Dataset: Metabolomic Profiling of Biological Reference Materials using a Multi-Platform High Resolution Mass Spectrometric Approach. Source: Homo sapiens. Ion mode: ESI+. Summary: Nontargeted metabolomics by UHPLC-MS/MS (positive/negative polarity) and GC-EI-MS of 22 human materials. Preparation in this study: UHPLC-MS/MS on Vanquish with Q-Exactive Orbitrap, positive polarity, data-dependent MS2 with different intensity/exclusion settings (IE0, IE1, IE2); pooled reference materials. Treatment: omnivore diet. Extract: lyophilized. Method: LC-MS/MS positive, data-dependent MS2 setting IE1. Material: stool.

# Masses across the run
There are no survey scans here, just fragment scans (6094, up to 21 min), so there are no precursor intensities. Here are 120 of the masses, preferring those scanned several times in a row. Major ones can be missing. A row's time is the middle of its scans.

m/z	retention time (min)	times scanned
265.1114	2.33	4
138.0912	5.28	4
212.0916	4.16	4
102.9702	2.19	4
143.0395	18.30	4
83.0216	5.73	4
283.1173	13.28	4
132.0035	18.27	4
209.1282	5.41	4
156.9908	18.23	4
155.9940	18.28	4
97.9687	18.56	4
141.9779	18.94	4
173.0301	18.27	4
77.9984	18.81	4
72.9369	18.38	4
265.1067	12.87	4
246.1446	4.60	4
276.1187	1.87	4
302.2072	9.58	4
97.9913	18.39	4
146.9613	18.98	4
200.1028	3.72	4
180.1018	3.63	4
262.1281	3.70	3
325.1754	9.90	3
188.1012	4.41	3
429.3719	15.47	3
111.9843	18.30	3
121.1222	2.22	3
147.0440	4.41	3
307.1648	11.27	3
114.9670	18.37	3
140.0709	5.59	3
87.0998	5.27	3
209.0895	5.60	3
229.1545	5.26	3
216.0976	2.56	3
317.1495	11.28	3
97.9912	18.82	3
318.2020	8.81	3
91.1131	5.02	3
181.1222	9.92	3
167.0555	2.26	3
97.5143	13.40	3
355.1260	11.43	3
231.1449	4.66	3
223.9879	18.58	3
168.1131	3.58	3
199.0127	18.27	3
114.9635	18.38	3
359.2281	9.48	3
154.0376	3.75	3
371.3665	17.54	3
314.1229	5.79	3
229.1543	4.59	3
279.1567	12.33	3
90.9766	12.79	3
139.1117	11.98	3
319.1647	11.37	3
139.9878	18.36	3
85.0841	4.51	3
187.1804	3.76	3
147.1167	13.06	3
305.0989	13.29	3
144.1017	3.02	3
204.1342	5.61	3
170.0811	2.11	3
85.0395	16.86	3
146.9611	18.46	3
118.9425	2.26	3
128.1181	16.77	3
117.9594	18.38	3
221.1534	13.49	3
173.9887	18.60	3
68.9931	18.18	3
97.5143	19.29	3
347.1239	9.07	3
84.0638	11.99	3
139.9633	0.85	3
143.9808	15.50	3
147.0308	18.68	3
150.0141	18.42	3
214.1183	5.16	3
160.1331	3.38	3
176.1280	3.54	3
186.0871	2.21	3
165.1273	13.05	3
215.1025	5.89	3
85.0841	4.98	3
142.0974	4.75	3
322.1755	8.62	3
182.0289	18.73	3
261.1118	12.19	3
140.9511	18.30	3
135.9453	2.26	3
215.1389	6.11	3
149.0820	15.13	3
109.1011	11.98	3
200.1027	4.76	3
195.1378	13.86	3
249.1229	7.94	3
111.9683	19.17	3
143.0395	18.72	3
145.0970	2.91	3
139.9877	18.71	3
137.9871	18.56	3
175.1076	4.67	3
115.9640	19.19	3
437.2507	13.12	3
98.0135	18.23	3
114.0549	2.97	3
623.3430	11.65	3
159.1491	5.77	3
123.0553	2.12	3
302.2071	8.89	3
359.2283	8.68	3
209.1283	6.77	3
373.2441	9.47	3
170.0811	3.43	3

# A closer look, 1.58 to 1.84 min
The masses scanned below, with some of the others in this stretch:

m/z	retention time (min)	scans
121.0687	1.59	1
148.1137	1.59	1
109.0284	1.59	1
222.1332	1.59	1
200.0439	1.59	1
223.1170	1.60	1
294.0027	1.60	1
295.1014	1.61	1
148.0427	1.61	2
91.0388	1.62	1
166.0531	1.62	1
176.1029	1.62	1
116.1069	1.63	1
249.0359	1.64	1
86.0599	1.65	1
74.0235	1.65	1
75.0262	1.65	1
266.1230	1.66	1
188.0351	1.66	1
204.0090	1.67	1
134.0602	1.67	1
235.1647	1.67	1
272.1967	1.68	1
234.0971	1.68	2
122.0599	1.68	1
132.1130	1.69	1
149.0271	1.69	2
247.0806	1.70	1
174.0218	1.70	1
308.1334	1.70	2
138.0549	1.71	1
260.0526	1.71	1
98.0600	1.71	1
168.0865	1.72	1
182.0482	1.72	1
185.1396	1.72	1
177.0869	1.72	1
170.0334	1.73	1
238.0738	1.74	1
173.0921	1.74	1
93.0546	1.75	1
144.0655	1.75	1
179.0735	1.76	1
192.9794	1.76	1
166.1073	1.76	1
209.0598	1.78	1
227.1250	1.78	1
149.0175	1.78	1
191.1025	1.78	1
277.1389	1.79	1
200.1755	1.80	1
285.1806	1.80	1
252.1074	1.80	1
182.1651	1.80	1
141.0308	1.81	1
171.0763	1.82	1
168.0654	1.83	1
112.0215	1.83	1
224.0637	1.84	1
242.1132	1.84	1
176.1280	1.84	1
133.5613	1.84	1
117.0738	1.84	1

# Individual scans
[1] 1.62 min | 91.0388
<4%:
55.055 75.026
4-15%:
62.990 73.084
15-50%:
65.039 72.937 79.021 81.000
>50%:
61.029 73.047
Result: Ion C3H7O3+, likely [M+H]+ of C3H6O3; structure open.

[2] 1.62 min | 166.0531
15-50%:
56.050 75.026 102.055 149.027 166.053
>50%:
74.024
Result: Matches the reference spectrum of Methionine sulfoxide. Formula C5H11NO3S, ion [M+H]+, structure C[S+]([O-])CCC(N)C(=O)O. (Organic acids and derivatives / Carboxylic acids and derivatives).
Annotated peaks: 166.053 = C5H12NO3S+ (precursor); 149.027 = C5H9O3S+ (NH3 lost); 102.055 = C4H8NO2+ (CH4OS lost); 74.024 = C2H4NO2+ (C3H8OS lost); 56.050 = C3H6N+

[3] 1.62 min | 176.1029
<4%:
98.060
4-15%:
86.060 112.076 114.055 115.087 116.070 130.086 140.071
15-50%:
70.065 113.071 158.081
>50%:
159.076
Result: Citrulline, C6H13N3O3, [M+H]+, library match (level 2). SMILES NC(=O)NCCCC(N)C(=O)O. Class: Organic acids and derivatives > Carboxylic acids and derivatives.
Annotated peaks: 159.076 = C6H11N2O3+ (NH3 lost); 116.070 = C5H10NO2+ (CH4N2O lost); 115.087 = C5H11N2O+ (CH3NO2 lost); 114.055 = C5H8NO2+ (CH6N2O lost); 113.071 = C5H9N2O+ (CH5NO2 lost); 86.060 = C4H8NO+ (C2H6N2O2 lost); 70.065 = C4H8N+

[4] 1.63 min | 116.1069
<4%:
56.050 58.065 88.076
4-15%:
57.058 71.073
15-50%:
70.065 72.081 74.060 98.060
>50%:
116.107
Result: Composition C6H14NO+; not identified further. Confidence 1.00. Class: Oxazinanes.
Annotated peaks: 116.107 = C6H14NO+ (precursor); 88.076 = C4H10NO+ (C2H4 lost); 74.060 = C3H8NO+ (C3H6 lost); 72.081 = C4H10N+ (C2H4O lost); 70.065 = C4H8N+ (C2H6O lost); 58.065 = C3H8N+ (C3H6O lost); 56.050 = C3H6N+ (C3H8O lost)

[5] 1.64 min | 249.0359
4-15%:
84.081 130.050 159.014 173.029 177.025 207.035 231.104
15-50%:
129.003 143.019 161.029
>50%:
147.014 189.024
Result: Unknown.

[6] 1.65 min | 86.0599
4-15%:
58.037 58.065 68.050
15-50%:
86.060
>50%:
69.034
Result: Composition C4H8NO+; not identified further. May be an in-source fragment. Confidence 1.00.
Annotated peaks: 86.060 = C4H8NO+ (precursor); 69.034 = C4H5O+ (NH3 lost); 68.050 = C4H6N+ (H2O lost); 58.065 = C3H8N+ (CO lost)

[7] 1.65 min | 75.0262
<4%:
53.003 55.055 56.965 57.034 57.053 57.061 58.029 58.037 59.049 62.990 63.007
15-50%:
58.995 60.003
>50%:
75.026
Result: Composition C3H7S+; not identified further. May be an in-source fragment. Confidence 0.98.
Annotated peaks: 75.026 = C3H7S+ (precursor); 58.995 = C2H3S+ (CH4 lost)

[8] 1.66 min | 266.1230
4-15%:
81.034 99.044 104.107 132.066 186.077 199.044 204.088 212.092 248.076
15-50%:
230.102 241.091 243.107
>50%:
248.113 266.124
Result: Ion C10H20NO7+, likely [M+H]+ of C10H19NO7; structure open. Confidence 0.85.
Annotated peaks: 266.124 = C10H20NO7+ (precursor); 248.113 = C10H18NO6+ (H2O lost); 230.102 = C10H16NO5+ (2 H2O lost); 212.092 = C10H14NO4+ (3 H2O lost); 186.077 = C8H12NO4+; 132.066 = C5H10NO3+; 104.107 = C5H14NO+; 99.044 = C5H7O2+; 81.034 = C5H5O+

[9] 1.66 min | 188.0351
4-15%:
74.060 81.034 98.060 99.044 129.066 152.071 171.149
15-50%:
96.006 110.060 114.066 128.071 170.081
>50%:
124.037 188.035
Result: Elutes with scan 2, and the two masses fit one molecule, C5H11NO3S, as [M+H]+ there and [M+Na]+ here. That would make the ion C5H11NNaO3S+.

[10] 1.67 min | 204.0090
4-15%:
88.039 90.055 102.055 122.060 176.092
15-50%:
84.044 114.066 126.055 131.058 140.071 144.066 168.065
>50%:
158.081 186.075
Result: Comes out with scan 2, and the two masses fit one molecule, C5H11NO3S, as [M+H]+ there and [M+K]+ here. That would make the ion C5H11KNO3S+.

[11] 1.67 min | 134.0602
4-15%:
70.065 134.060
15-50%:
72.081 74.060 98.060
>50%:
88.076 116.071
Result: Tentative composition C8H8NO+. Much of the strong signal is not assigned to this ion.

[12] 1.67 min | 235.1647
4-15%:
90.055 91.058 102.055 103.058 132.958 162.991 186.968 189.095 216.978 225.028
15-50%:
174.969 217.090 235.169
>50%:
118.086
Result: Composition C10H23N2O4+; not identified further. Confidence 0.97.
Annotated peaks: 118.086 = C5H12NO2+; 102.055 = C4H8NO2+; 90.055 = C3H8NO2+

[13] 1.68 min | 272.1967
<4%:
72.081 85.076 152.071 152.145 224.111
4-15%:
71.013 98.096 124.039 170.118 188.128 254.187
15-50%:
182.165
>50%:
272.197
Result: Precursor loses H2O to 254.187. Small ions: 170.118 C9H16NO2+, 98.096 C6H12N+, 71.013 C3H3O2+.

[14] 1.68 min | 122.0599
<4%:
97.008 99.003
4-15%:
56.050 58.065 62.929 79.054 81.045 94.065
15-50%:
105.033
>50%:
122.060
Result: [M+H]+ of C7H7NO; a weak lead is Benzamide, NC(=O)c1ccccc1 or something close to it. Confidence 0.63. Class: Benzene and substituted derivatives.
Structure candidates for C7H7NO [M+H]+, most likely first: 0.31 Benzamide, NC(=O)c1ccccc1; 0.17 4-azatricyclo[3.3.0.02,8]oct-6-en-3-one, O=C1NC2C=CC3C1C23; 0.07 2-azabicyclo[2.2.2]octa-5,7-dien-3-one, O=C1NC2C=CC1C=C2; 0.03 5-isocyanatocyclohexa-1,3-diene, O=C=NC1C=CC=CC1; 0.42 other
Annotated peaks: 122.060 = C7H8NO+ (precursor); 105.033 = C7H5O+ (NH3 lost); 94.065 = C6H8N+ (CO lost); 79.054 = C6H7+ (HNCO lost); 56.050 = C3H6N+ (C4H2O lost)

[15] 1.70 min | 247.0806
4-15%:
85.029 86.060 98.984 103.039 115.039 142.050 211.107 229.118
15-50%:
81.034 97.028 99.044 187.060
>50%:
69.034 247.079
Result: Precursor loses C2H4O2 to 187.060, C5H8O4 to 115.039. Ranked ion formulas (unconfirmed): C10H15O7+ 0.64. The first would be C10H14O7 as [M+H]+. If C10H15O7+: assigned product ions: 187.060 C8H11O5+, 115.039 C5H7O3+, 103.039 C4H7O3+, 99.044 C5H7O2+, 97.028 C5H5O2+, 85.029 C4H5O2+, 81.034 C5H5O+, 69.034 C4H5O+.

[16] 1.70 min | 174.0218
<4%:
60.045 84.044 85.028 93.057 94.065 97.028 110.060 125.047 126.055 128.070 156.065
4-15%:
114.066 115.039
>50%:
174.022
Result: Ion C6H8NO3S+, likely [M+H]+ of C6H7NO3S; structure open. Confidence 0.94.
Structure candidates, most likely first: 0.17 Metanilic acid, Nc1cccc(S(=O)(=O)O)c1 as [M+H]+; 0.10 6-methylpyridine-3-sulfonic acid, Cc1ccc(S(=O)(=O)O)cn1 as [M+H]+; 0.08 Sulfanilic acid, Nc1ccc(S(=O)(=O)O)cc1 as [M+H]+; 0.03 1-methylpyridin-1-ium-4-sulfonic acid, C[n+]1ccc(S(=O)(=O)O)cc1 as [M]+; 0.62 other
Annotated peaks: 174.022 = C6H8NO3S+ (precursor); 126.055 = C6H8NO2+ (OS lost); 125.047 = C6H7NO2+•; 115.039 = C5H7O3+ (CHNS lost); 110.060 = C6H8NO+ (O2S lost); 97.028 = C5H5O2+ (CH3NOS lost); 94.065 = C6H8N+ (SO3 lost); 93.057 = C6H7N+•; 85.028 = C4H5O2+ (C2H3NOS lost); 84.044 = C4H6NO+ (C2H2O2S lost); 60.045 = C2H6NO+

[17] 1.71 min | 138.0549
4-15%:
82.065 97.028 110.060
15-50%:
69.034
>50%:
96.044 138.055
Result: Composition C7H8NO2+; not identified further. Confidence 1.00.
Annotated peaks: 138.055 = C7H8NO2+ (precursor); 110.060 = C6H8NO+ (CO lost); 97.028 = C5H5O2+ (C2H3N lost); 96.044 = C5H6NO+ (C2H2O lost); 82.065 = C5H8N+ (C2O2 lost); 69.034 = C4H5O+ (C3H3NO lost)

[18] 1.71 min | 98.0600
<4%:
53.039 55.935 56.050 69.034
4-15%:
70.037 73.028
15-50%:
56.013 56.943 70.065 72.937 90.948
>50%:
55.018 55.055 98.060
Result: Composition C5H8NO+; not identified further. May be an in-source fragment. Confidence 1.00.
Annotated peaks: 98.060 = C5H8NO+ (precursor); 70.065 = C4H8N+ (CO lost); 56.013 = C2H2NO+ (C3H6 lost); 55.055 = C4H7+ (HNCO lost); 55.018 = C3H3O+ (C2H5N lost)

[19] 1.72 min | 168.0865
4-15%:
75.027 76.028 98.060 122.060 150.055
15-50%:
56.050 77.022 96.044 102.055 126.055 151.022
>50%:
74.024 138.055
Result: Ion C5H14NO5+, likely [M+H]+ of C5H13NO5; structure open. Confidence 0.78.
Annotated peaks: 102.055 = C4H8NO2+; 96.044 = C5H6NO+; 74.024 = C2H4NO2+; 56.050 = C3H6N+

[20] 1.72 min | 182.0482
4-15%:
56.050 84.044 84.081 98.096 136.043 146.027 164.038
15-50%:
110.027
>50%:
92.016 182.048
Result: Ion C5H12NO4S+, likely [M+H]+ of C5H11NO4S; structure open. Confidence 0.93.
Structure candidates for C5H11NO4S [M+H]+, most likely first: 0.39 3-(2-aminoethylsulfonyl)propanoic acid, NCCS(=O)(=O)CCC(=O)O; 0.61 other
Annotated peaks: 182.048 = C5H12NO4S+ (precursor); 164.038 = C5H10NO3S+ (H2O lost); 146.027 = C5H8NO2S+ (2 H2O lost); 136.043 = C4H10NO2S+ (CH2O2 lost); 110.027 = C2H8NO2S+ (C3H4O2 lost); 92.016 = C2H6NOS+ (C3H6O3 lost); 84.081 = C5H10N+ (H2O4S lost); 84.044 = C4H6NO+; 56.050 = C3H6N+

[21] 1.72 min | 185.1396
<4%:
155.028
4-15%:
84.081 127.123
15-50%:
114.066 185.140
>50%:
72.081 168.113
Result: Ion C8H17N4O+, likely [M+H]+ of C8H16N4O; structure open. Confidence 0.93.
Annotated peaks: 185.140 = C8H17N4O+ (precursor); 168.113 = C8H14N3O+ (NH3 lost); 127.123 = C7H15N2+ (CH2N2O lost); 114.066 = C4H8N3O+ (C4H9N lost); 84.081 = C5H10N+; 72.081 = C4H10N+

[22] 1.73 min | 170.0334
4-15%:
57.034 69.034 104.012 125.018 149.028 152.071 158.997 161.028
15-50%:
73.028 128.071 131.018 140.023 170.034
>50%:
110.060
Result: Precursor loses CH2O to 140.023.

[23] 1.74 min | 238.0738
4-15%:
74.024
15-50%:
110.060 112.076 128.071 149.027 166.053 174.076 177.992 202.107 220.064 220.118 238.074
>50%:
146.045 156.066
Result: Precursor loses H2O to 220.064. Ranked ion formulas (unconfirmed): C8H16NO5S+ 0.84. The first would be C8H15NO5S as [M+H]+. If C8H16NO5S+: fragment formulas: 220.064 C8H14NO4S+, 174.076 C7H12NO4+, 166.053 C5H12NO3S+, 156.066 C7H10NO3+, 149.027 C5H9O3S+, 146.045 C5H8NO4+, 128.071 C6H10NO2+, 112.076 C6H10NO+, 110.060 C6H8NO+, 74.024 C2H4NO2+.

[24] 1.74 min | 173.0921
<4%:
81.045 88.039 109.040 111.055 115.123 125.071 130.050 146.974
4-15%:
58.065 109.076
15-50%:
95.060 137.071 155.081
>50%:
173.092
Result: Tentatively 4-(1H-imidazol-5-yl)butane-1,2,3-triol, OCC(O)C(O)Cc1cnc[nH]1 (C7H12N2O3, [M+H]+). Confidence 0.63.
Structure candidates for C7H12N2O3 [M+H]+, most likely first: 0.63 4-(1H-imidazol-5-yl)butane-1,2,3-triol, OCC(O)C(O)Cc1cnc[nH]1; 0.37 other
Annotated peaks: 173.092 = C7H13N2O3+ (precursor); 155.081 = C7H11N2O2+ (H2O lost); 137.071 = C7H9N2O+ (2 H2O lost); 130.050 = C5H8NO3+ (C2H5N lost); 125.071 = C6H9N2O+ (CH4O2 lost); 111.055 = C5H7N2O+ (C2H6O2 lost); 109.076 = C6H9N2+ (CH2O2 + H2O lost); 109.040 = C5H5N2O+; 95.060 = C5H7N2+ (C2H6O3 lost); 88.039 = C3H6NO2+ (C4H7NO lost); 81.045 = C4H5N2+ (C3H8O3 lost); 58.065 = C3H8N+

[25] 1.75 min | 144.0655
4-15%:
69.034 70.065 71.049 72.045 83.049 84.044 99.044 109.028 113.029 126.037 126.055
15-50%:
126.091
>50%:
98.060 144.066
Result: Composition C6H10NO3+; not identified further. Confidence 0.99.
Annotated peaks: 144.066 = C6H10NO3+ (precursor); 126.055 = C6H8NO2+ (H2O lost); 109.028 = C6H5O2+ (H2O + NH3 lost); 99.044 = C5H7O2+ (CH3NO lost); 98.060 = C5H8NO+ (CH2O2 lost); 84.044 = C4H6NO+ (C2H4O2 lost); 83.049 = C5H7O+ (CH3NO2 lost); 72.045 = C3H6NO+ (C3H4O2 lost); 71.049 = C4H7O+ (C2H3NO2 lost); 70.065 = C4H8N+ (C2H2O3 lost); 69.034 = C4H5O+ (C2H5NO2 lost)

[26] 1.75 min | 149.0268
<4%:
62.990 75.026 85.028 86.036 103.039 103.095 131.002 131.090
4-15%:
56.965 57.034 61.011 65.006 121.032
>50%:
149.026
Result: Appears at about the same time as scan 2, and together they fit one molecule, C5H11NO3S, as [M+H]+ there and [M+H-NH3]+ here. The ion is then C5H9O3S+.
Annotated peaks: 149.026 = C5H9O3S+ (precursor); 121.032 = C4H9O2S+ (CO lost); 103.039 = C4H7O3+ (CH2S lost); 85.028 = C4H5O2+ (CH4OS lost); 75.026 = C3H7S+ (C2H2O3 lost); 65.006 = CH5OS+ (C4H4O2 lost); 62.990 = CH3OS+ (C4H6O2 lost); 61.011 = C2H5S+ (C3H4O3 lost); 57.034 = C3H5O+ (C2H4O2S lost)

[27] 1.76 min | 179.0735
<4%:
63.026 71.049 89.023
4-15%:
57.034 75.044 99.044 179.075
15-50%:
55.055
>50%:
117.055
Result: Level 2: C7H14O3S | [M+H]+ | [O-]C(=O)CC(O)CC[S+](C)C. (Organic acids and derivatives / Hydroxy acids and derivatives).
Annotated peaks: 179.075 = C7H15O3S+ (precursor); 117.055 = C5H9O3+ (C2H6S lost); 99.044 = C5H7O2+; 89.023 = C3H5O3+ (C4H10S lost); 75.044 = C3H7O2+; 71.049 = C4H7O+; 63.026 = C2H7S+; 57.034 = C3H5O+; 55.055 = C4H7+

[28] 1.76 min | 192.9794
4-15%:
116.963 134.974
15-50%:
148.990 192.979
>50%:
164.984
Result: Reads as inorganic or metal-containing ion. Confidence 0.80.

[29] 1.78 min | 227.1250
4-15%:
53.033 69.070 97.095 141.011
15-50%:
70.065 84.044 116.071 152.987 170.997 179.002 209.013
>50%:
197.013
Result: Tentative composition C8H15N6O2+. This scan alone may not settle the call.

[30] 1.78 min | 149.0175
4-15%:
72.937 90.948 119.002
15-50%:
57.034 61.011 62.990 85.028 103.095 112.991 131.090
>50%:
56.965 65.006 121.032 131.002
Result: Unassigned.

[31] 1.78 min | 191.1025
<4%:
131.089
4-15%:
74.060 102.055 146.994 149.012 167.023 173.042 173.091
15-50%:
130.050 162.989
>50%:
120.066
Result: Ion C7H15N2O4+, likely [M+H]+ of C7H14N2O4; structure open. This scan alone may not settle the call. Confidence 0.81.
Structure candidates for C7H14N2O4 [M+H]+, most likely first: 0.06 2-amino-5-(1-hydroxyethylamino)-5-oxopentanoic acid, CC(O)NC(=O)CCC(N)C(=O)O; 0.04 n5-(2-hydroxyethyl)-l-glutamine, NC(CCC(=O)NCCO)C(=O)O; 0.03 alanyl-threonine, CC(N)C(=O)NC(C(=O)O)C(C)O; 0.87 other
Annotated peaks: 130.050 = C5H8NO3+ (C2H7NO lost); 120.066 = C4H10NO3+ (C3H5NO lost); 102.055 = C4H8NO2+ (C3H7NO2 lost); 74.060 = C3H8NO+

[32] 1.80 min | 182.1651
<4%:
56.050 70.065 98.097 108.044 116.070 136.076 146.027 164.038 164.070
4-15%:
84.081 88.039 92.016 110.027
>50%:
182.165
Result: Small ions: 98.097 C6H12N+, 84.081 C5H10N+, 70.065 C4H8N+, 56.050 C3H6N+. Commonly read as 84.081 (lysine or pipecolate immonium), though other structures fit.

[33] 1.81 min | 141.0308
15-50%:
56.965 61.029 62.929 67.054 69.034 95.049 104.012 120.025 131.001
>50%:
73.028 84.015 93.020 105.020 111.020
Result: Precursor loses CH2O to 111.020. Small ions: 73.028 C3H5O2+, 69.034 C4H5O+, 61.029 C2H5O2+.

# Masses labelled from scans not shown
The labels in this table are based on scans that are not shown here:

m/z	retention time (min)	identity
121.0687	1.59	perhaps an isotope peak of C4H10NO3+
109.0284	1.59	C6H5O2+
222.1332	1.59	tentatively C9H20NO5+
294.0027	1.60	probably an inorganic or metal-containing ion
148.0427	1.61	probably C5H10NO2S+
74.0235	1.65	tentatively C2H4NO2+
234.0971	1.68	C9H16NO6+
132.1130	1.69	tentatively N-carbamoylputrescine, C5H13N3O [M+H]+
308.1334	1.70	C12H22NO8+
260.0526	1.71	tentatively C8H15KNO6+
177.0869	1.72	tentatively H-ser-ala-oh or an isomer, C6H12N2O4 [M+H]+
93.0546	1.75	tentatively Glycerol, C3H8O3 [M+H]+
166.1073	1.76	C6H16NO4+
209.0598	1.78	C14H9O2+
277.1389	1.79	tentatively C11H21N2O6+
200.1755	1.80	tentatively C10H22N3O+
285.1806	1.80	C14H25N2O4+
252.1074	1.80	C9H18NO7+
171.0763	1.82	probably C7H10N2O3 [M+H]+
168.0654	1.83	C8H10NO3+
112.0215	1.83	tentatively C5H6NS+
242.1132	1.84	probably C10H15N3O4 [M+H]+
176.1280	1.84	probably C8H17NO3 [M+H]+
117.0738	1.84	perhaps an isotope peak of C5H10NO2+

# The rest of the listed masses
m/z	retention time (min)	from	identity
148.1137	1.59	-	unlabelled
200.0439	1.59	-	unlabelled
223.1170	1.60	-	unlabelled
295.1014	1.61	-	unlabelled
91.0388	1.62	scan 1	probably C3H6O3 [M+H]+
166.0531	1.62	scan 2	putatively Methionine sulfoxide, C5H11NO3S [M+H]+
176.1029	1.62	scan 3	putatively Citrulline, C6H13N3O3 [M+H]+
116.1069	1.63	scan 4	C6H14NO+
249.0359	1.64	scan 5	unlabelled
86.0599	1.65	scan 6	C4H8NO+
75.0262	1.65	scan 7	probably C3H7S+
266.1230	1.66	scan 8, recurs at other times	probably C10H19NO7 [M+H]+ (perhaps background, or a peak's tail)
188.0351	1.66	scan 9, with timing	probably [M+Na]+ of the molecule that gives 166.0531 (putatively Methionine sulfoxide)
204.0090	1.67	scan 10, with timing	probably [M+K]+ of the molecule that gives 166.0531 (putatively Methionine sulfoxide)
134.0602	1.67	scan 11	tentatively C8H8NO+ (the spectrum may be mixed)
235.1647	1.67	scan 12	C10H23N2O4+
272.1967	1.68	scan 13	unlabelled
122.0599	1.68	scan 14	tentatively Benzamide or an isomer, C7H7NO [M+H]+
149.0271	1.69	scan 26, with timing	probably [M+H-NH3]+ of the molecule that gives 166.0531 (putatively Methionine sulfoxide)
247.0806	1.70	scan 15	unlabelled
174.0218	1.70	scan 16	probably C6H7NO3S [M+H]+
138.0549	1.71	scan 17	C7H8NO2+
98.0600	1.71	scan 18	C5H8NO+
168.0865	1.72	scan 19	probably C5H13NO5 [M+H]+
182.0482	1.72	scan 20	probably C5H11NO4S [M+H]+
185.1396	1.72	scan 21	probably C8H16N4O [M+H]+
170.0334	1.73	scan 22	unlabelled
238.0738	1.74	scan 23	unlabelled
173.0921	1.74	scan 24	tentatively 4-(1H-imidazol-5-yl)butane-1,2,3-triol, C7H12N2O3 [M+H]+
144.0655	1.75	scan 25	C6H10NO3+
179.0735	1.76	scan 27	putatively C[S+](C)CCC(O)CC(=O)[O-], C7H14O3S [M+H]+
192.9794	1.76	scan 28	probably an inorganic or metal-containing ion
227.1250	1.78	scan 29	tentatively C8H15N6O2+
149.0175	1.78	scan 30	unlabelled
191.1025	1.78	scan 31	probably C7H14N2O4 [M+H]+
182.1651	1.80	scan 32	unlabelled
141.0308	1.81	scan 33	unlabelled
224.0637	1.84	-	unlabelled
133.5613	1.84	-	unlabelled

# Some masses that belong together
- At 1.62 min, 4 masses probably come from one molecule, putatively Methionine sulfoxide (C5H11NO3S): 166.0531 [M+H]+, 188.0351 [M+Na]+, 204.0090 [M+K]+ and 149.0271 [M+H-NH3]+.